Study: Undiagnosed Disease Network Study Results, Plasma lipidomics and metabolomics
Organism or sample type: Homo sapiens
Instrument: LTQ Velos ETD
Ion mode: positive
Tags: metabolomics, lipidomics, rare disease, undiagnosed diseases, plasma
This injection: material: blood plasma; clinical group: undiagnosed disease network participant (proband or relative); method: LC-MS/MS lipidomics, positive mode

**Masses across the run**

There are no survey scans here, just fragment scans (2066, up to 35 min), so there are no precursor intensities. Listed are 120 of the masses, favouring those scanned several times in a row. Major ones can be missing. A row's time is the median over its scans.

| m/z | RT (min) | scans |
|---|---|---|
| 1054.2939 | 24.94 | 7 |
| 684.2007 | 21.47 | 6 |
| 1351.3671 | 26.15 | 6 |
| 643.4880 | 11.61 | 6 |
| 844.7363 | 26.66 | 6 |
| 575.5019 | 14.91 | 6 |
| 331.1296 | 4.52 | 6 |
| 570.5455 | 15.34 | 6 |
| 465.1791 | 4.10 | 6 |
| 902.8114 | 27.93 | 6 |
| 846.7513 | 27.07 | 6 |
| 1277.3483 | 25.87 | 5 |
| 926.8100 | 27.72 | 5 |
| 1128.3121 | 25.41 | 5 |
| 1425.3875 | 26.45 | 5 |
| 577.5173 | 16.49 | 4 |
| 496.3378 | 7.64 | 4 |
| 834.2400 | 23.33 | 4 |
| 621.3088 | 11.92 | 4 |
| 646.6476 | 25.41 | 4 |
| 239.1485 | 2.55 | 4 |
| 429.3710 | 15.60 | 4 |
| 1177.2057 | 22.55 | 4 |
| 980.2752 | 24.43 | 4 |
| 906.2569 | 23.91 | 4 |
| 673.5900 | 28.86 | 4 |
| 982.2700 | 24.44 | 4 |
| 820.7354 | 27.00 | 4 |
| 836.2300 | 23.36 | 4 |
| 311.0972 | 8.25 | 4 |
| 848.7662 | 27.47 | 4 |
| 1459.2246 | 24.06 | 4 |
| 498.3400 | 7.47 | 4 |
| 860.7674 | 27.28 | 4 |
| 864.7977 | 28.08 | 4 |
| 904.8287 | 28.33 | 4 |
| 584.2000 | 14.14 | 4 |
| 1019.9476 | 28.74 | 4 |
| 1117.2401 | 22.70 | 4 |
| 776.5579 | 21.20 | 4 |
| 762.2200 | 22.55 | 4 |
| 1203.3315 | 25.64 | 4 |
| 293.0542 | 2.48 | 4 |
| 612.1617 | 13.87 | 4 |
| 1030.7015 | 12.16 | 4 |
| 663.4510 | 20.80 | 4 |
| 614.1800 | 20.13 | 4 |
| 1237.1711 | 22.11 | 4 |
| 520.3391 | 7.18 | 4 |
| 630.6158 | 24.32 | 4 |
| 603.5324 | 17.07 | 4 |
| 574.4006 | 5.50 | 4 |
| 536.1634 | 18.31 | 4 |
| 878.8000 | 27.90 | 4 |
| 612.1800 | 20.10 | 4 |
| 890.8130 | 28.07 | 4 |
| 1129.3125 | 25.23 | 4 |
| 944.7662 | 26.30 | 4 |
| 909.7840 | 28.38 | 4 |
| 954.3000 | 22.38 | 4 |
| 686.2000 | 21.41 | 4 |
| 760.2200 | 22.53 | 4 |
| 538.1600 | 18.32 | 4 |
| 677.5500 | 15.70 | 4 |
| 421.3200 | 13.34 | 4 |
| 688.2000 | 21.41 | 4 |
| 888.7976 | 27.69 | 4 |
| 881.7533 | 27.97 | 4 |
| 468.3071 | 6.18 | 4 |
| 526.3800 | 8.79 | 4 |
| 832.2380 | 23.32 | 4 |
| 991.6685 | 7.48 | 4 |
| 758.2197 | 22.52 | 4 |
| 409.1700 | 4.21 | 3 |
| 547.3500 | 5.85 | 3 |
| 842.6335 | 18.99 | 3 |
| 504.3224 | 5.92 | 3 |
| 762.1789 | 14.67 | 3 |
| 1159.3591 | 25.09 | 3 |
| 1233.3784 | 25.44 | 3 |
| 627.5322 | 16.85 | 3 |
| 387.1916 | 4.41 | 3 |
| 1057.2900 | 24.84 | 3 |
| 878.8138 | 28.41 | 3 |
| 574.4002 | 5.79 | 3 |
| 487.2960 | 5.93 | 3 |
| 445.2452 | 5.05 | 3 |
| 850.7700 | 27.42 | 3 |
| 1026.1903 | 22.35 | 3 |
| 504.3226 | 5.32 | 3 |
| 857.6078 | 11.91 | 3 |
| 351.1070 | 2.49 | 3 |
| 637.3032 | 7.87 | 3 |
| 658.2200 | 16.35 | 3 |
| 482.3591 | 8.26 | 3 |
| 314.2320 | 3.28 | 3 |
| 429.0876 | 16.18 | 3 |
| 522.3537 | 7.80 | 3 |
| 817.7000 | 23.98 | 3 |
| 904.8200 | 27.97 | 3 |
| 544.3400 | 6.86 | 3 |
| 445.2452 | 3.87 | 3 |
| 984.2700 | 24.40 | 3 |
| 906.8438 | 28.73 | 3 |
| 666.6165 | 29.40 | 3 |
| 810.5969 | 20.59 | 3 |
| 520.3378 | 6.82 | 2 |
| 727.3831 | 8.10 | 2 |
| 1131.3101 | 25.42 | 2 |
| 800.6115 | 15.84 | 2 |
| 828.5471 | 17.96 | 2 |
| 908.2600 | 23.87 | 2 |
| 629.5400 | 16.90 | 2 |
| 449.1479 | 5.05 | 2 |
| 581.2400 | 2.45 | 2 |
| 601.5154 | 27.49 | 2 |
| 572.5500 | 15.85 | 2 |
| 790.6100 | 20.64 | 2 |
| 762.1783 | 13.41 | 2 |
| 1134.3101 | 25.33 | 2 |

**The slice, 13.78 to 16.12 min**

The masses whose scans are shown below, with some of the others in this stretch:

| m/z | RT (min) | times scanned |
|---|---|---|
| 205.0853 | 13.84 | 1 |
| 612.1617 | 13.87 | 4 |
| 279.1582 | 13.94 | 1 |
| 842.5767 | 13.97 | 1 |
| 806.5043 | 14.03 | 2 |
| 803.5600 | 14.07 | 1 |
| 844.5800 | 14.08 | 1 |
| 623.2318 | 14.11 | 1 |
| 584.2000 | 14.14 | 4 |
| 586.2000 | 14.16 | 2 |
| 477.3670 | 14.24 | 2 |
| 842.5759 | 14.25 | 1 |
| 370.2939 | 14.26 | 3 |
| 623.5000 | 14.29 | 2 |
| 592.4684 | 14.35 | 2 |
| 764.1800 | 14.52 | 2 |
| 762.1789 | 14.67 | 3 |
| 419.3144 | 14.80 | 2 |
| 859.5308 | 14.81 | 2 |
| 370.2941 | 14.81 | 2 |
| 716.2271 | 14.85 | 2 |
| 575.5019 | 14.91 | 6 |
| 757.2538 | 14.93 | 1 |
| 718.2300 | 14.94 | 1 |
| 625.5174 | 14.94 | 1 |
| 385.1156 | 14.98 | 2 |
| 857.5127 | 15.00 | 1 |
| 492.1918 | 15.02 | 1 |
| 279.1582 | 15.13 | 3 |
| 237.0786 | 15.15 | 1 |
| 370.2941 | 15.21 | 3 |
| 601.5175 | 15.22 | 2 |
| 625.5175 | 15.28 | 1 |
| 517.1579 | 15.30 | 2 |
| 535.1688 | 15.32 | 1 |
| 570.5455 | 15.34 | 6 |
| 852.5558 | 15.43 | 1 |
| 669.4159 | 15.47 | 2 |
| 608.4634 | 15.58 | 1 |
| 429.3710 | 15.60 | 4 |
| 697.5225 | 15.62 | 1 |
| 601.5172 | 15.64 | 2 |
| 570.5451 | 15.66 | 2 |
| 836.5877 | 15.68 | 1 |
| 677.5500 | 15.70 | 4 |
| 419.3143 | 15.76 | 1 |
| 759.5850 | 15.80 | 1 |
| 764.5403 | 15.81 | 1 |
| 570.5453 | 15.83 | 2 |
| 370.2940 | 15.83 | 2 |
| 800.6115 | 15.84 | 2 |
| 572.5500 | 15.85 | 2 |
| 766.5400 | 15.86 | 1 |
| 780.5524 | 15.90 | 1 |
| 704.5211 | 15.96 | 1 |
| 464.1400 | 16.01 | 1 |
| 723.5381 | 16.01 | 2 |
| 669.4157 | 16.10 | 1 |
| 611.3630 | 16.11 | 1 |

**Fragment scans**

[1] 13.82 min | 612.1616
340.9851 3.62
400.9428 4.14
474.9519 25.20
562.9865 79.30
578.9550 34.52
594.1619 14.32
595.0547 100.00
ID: Reads as siloxane background ion. A better scan would help confirm this.

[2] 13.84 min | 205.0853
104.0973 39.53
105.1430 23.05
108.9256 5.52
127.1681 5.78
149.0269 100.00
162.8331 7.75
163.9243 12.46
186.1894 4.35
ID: Tentative composition C12H13O3+. Some main peaks are unassigned, so the spectrum may be mixed.

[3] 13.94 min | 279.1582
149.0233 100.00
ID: Likely formula C16H22O4 ([M+H]+, ion C16H23O4+). Likely class: Benzene and substituted derivatives.
Peak formulas, by exact mass: 149.0233: C8H5O3+

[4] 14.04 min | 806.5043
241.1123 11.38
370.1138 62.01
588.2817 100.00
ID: Likely formula C48H69N3O6 ([M+Na]+, ion C48H69N3NaO6+). A better scan would help confirm this.

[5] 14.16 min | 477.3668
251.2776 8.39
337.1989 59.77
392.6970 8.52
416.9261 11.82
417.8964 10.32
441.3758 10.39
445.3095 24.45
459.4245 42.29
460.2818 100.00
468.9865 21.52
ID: Tentative composition C28H49N2O4+. A better scan would help confirm this. Some main peaks are unassigned, so the spectrum may be mixed.

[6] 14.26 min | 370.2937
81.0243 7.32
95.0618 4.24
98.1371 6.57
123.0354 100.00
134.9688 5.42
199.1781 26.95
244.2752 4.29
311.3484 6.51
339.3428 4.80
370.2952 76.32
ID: Tentative composition C21H40NO4+. A better scan would help confirm this. Some main peaks are unassigned, so the spectrum may be mixed.

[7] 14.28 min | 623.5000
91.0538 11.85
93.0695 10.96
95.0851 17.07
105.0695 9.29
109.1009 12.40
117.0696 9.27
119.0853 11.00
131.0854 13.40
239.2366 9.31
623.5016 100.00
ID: Likely formula C41H68O5 ([M+H-H2O]+, ion C41H67O4+). Likely class: Glycerolipids.
Peak formulas, by exact mass: 623.5016: precursor; 239.2366: C16H31O+; 131.0854: C10H11+; 119.0853: C9H11+; 117.0696: C9H9+; 109.1009: C8H13+; 105.0695: C8H9+; 95.0851: C7H11+; 93.0695: C7H9+; 91.0538: C7H7+

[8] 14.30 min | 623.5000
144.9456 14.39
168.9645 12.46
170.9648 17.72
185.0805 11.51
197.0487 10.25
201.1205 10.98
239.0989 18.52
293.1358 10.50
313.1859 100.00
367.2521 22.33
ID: The ion is C41H67O4+. A better scan would help confirm this. Some main peaks are unassigned, so the spectrum may be mixed.

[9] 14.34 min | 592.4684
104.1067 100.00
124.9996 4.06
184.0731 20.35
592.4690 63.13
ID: Lipid LPC O-24:1 (C32H66NO6P, [M+H]+); chains and positions are not fixed.
Peak formulas, by exact mass: 592.4690: precursor; 184.0731: C5H15NO4P+; 124.9996: C2H6O4P+; 104.1067: C5H14NO+

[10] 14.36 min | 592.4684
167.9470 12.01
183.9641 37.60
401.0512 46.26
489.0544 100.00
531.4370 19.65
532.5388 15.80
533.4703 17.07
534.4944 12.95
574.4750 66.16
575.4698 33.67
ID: The ion is C32H67NO6P+. A better scan would help confirm this. Some main peaks are unassigned, so the spectrum may be mixed.

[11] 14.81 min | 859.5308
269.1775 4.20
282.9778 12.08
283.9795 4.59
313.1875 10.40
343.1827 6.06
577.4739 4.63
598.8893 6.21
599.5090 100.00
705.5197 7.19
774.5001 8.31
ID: Tentative composition C45H80O13P+.

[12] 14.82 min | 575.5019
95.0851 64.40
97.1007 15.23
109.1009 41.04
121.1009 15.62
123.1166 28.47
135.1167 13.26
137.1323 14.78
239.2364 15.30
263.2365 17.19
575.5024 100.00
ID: The ion is C37H67O4+. Likely class: Glycerolipids.
Peak formulas, by exact mass: 575.5024: precursor; 263.2365: C18H31O+; 239.2364: C16H31O+; 137.1323: C10H17+; 135.1167: C10H15+; 123.1166: C9H15+; 121.1009: C9H13+; 109.1009: C8H13+; 97.1007: C7H13+; 95.0851: C7H11+

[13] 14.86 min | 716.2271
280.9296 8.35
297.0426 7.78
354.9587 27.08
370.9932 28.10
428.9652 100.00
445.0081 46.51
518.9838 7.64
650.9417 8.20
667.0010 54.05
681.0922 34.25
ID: Reads as siloxane background ion. A better scan would help confirm this.

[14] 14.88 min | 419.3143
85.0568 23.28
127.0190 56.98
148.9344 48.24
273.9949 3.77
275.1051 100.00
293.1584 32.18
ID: Tentative composition C26H43O4+. A better scan would help confirm this. Some main peaks are unassigned, so the spectrum may be mixed.

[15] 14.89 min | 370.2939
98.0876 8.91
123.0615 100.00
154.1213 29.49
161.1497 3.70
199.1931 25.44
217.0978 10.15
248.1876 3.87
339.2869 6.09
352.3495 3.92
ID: Tentative composition C21H40NO4+.

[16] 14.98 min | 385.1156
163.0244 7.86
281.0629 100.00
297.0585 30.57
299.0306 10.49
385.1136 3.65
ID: Reads as siloxane background ion. A better scan would help confirm this.

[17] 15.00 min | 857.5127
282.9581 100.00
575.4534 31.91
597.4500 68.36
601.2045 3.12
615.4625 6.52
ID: Tentative composition C43H79NaO13P+. Likely class: Glycerophospholipids. A better scan would help confirm this.
Peak formulas, by exact mass: 615.4625: C38H63O6+

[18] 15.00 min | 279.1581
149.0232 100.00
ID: Likely formula C16H22O4 ([M+H]+, ion C16H23O4+). Likely class: Benzene and substituted derivatives.
Peak formulas, by exact mass: 149.0232: C8H5O3+

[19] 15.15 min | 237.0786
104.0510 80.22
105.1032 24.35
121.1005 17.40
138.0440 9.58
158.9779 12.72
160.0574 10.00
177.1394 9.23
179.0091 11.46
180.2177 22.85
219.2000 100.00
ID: Tentative composition C12H14ClN2O+. A better scan would help confirm this. Some main peaks are unassigned, so the spectrum may be mixed.

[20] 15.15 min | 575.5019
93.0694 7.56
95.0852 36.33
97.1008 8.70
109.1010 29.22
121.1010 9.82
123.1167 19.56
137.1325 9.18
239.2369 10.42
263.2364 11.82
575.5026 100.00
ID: The ion is C37H67O4+.
Peak formulas, by exact mass: 575.5026: precursor; 263.2364: C18H31O+; 239.2369: C16H31O+; 137.1325: C10H17+; 123.1167: C9H15+; 121.1010: C9H13+; 109.1010: C8H13+; 97.1008: C7H13+; 95.0852: C7H11+; 93.0694: C7H9+

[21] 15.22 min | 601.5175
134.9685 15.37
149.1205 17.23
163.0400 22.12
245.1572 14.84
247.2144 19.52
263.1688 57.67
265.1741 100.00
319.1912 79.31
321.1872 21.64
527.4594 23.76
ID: Tentative composition C39H69O4+. A better scan would help confirm this.

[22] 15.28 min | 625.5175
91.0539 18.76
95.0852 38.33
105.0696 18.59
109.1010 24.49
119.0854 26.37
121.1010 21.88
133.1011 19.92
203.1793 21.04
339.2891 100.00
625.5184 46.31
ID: Likely formula C41H70O5 ([M+H-H2O]+, ion C41H69O4+). Likely class: Glycerolipids.
Peak formulas, by exact mass: 625.5184: precursor; 339.2891: C21H39O3+; 203.1793: C15H23+; 133.1011: C10H13+; 121.1010: C9H13+; 119.0854: C9H11+; 109.1010: C8H13+; 105.0696: C8H9+; 95.0852: C7H11+; 91.0539: C7H7+

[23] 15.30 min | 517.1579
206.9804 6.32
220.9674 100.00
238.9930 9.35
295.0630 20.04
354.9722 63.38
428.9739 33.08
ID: Reads as siloxane background ion. A better scan would help confirm this.

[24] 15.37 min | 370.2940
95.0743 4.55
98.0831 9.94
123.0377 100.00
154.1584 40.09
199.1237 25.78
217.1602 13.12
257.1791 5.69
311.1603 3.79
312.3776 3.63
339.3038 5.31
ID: Tentative composition C21H40NO4+.

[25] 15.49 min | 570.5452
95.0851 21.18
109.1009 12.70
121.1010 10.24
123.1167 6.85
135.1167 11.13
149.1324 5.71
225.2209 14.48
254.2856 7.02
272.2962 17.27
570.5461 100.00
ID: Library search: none. No formula scored well. Low-mass fragments fit 149.1324 C11H17+, 135.1167 C10H15+, 123.1167 C9H15+, 121.1010 C9H13+, 109.1009 C8H13+, 95.0851 C7H11+.

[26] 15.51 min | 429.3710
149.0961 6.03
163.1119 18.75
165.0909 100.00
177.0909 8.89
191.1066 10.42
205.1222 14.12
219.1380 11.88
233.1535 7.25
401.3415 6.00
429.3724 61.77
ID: The ion is C29H49O2+. Likely class: Prenol lipids.
Peak formulas, by exact mass: 429.3724: precursor; 401.3415: C27H45O2+; 233.1535: C15H21O2+; 219.1380: C14H19O2+; 205.1222: C13H17O2+; 191.1066: C12H15O2+; 177.0909: C11H13O2+; 165.0909: C10H13O2+; 163.1119: C11H15O+; 149.0961: C10H13O+

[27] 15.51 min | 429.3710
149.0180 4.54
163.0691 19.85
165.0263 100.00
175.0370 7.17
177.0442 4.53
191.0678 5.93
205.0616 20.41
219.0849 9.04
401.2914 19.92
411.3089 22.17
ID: The ion is C29H49O2+. A better scan would help confirm this. Some main peaks are unassigned, so the spectrum may be mixed.

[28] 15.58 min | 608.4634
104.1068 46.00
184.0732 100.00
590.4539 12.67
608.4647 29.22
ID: LPC 24:0, C32H66NO7P, [M+H]+; lysophosphatidylcholine by its class-specific fragments. The spectrum gives chain length, not branching or attachment site.
Peak formulas, by exact mass: 608.4647: precursor; 590.4539: C32H65NO6P+; 184.0732: C5H15NO4P+; 104.1068: C5H14NO+

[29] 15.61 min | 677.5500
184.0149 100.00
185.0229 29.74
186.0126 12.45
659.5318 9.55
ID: Reads as inorganic or metal-containing ion. A better scan would help confirm this.

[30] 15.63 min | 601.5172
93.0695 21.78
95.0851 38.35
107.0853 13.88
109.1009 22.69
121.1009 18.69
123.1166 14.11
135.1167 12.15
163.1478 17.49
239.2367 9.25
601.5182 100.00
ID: Likely formula C39H70O5 ([M+H-H2O]+, ion C39H69O4+). Likely class: Glycerolipids.
Peak formulas, by exact mass: 601.5182: precursor; 239.2367: C16H31O+; 163.1478: C12H19+; 135.1167: C10H15+; 123.1166: C9H15+; 121.1009: C9H13+; 109.1009: C8H13+; 107.0853: C8H11+; 95.0851: C7H11+; 93.0695: C7H9+

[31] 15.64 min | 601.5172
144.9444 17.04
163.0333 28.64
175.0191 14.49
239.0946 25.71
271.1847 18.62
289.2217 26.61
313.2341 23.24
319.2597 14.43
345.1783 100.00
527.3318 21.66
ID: The ion is C39H69O4+. A better scan would help confirm this. Some main peaks are unassigned, so the spectrum may be mixed.

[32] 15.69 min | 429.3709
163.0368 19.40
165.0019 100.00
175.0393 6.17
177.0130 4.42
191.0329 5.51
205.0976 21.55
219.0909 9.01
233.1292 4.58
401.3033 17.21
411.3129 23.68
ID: The ion is C29H49O2+. A better scan would help confirm this. Some main peaks are unassigned, so the spectrum may be mixed.

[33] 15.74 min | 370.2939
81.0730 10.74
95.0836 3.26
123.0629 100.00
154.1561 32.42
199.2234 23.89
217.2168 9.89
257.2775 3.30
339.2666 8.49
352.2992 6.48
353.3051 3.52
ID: Tentative composition C21H40NO4+. A better scan would help confirm this. Some main peaks are unassigned, so the spectrum may be mixed.

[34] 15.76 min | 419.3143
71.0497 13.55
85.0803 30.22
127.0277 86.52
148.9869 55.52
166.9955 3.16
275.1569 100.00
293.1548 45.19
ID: Tentative composition C26H43O4+. Some main peaks are unassigned, so the spectrum may be mixed.

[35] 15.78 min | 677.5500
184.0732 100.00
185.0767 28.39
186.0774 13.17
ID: Reads as inorganic or metal-containing ion. A better scan would help confirm this.

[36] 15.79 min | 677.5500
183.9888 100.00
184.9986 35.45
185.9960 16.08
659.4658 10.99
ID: Reads as inorganic or metal-containing ion. A better scan would help confirm this.

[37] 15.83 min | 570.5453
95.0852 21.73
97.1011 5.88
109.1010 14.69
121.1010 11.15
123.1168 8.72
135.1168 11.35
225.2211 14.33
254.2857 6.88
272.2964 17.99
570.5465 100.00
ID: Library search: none. No formula scored well. Low-mass fragments fit 135.1168 C10H15+, 123.1168 C9H15+, 121.1010 C9H13+, 109.1010 C8H13+, 97.1011 C7H13+, 95.0852 C7H11+.

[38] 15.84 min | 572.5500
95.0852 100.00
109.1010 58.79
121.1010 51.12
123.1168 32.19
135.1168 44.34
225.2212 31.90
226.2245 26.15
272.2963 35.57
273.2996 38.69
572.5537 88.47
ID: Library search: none. No formula scored well. Low-mass fragments fit 135.1168 C10H15+, 123.1168 C9H15+, 121.1010 C9H13+, 109.1010 C8H13+, 95.0852 C7H11+.

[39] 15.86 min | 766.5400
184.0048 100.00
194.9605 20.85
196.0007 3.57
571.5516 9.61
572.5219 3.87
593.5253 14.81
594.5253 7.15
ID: Tentative composition C40H79NO10P+. What was isolated is the M+2 isotope of that ion.

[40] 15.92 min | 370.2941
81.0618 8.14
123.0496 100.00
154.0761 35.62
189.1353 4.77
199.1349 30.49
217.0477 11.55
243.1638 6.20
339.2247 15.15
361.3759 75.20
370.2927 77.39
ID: Tentative composition C21H40NO4+. A better scan would help confirm this. Some main peaks are unassigned, so the spectrum may be mixed.

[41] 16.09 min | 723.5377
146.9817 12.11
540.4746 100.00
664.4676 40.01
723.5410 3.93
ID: Tentatively the lipid SM 34:2;O2 (C39H77N2O6P, [M+Na]+).
Peak formulas, by exact mass: 723.5410: precursor; 664.4676: C36H68NNaO6P+; 146.9817: C2H5NaO4P+

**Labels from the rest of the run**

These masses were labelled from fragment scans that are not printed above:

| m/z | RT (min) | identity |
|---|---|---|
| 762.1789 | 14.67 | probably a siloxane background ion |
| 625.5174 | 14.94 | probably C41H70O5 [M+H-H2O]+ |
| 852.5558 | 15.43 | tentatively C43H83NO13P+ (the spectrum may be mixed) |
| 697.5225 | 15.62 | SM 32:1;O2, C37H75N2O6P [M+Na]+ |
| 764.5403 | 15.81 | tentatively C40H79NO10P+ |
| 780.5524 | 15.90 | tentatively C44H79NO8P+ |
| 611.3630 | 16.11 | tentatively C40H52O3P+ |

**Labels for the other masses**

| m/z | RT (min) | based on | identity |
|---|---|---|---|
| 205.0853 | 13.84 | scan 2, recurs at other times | tentatively C12H13O3+ (the spectrum may be mixed) (perhaps background, or a peak's tail) |
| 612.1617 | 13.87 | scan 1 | probably a siloxane background ion |
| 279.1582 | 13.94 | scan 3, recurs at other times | probably C16H22O4 [M+H]+ (perhaps background, or a peak's tail) |
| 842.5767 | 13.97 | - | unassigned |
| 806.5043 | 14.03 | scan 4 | probably C48H69N3O6 [M+Na]+ |
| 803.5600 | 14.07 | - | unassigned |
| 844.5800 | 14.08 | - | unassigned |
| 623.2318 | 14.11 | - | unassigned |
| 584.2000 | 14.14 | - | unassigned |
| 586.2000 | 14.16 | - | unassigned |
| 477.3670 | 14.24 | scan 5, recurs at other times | tentatively C28H49N2O4+ (the spectrum may be mixed) (perhaps background, or a peak's tail) |
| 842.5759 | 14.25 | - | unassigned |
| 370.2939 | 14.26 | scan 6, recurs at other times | tentatively C21H40NO4+ (the spectrum may be mixed) (perhaps background, or a peak's tail) |
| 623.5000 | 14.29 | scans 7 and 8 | probably C41H68O5 [M+H-H2O]+ |
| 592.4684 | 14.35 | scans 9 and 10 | LPC O-24:1, C32H66NO6P [M+H]+ |
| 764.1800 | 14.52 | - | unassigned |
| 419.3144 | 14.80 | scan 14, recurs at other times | tentatively C26H43O4+ (the spectrum may be mixed) (perhaps background, or a peak's tail) |
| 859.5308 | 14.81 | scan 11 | tentatively C45H80O13P+ |
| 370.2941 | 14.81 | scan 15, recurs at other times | tentatively C21H40NO4+ (perhaps background, or a peak's tail) |
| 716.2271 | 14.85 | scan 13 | probably a siloxane background ion |
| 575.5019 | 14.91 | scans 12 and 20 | C37H67O4+ |
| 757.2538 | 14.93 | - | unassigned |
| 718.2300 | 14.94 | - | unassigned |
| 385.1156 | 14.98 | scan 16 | probably a siloxane background ion |
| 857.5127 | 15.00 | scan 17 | tentatively C43H79NaO13P+ |
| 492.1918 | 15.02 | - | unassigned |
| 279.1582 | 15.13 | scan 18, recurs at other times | probably C16H22O4 [M+H]+ (perhaps background, or a peak's tail) |
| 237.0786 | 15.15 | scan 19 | tentatively C12H14ClN2O+ (the spectrum may be mixed) |
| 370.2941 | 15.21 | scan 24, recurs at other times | tentatively C21H40NO4+ (perhaps background, or a peak's tail) |
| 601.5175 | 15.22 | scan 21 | tentatively C39H69O4+ |
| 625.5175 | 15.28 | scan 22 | probably C41H70O5 [M+H-H2O]+ |
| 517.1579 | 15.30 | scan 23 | probably a siloxane background ion |
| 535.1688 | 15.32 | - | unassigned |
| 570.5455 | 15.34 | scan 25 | unassigned |
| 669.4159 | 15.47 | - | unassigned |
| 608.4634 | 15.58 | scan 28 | LPC 24:0, C32H66NO7P [M+H]+ |
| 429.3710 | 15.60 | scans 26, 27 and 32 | C29H49O2+ |
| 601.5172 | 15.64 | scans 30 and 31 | probably C39H70O5 [M+H-H2O]+ |
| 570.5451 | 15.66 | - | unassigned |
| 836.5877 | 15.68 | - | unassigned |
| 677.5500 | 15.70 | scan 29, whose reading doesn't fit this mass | unassigned |
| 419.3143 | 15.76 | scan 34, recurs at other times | tentatively C26H43O4+ (the spectrum may be mixed) (perhaps background, or a peak's tail) |
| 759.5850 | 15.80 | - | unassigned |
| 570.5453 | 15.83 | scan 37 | unassigned |
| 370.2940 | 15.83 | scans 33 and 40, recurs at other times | tentatively C21H40NO4+ (the spectrum may be mixed) (perhaps background, or a peak's tail) |
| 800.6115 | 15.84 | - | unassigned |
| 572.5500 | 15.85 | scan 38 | unassigned |
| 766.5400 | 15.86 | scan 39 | perhaps an isotope peak of C40H79NO10P+ |
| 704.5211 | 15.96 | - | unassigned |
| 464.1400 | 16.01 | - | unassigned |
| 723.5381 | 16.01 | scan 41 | tentatively SM 34:2;O2, C39H77N2O6P [M+Na]+ |
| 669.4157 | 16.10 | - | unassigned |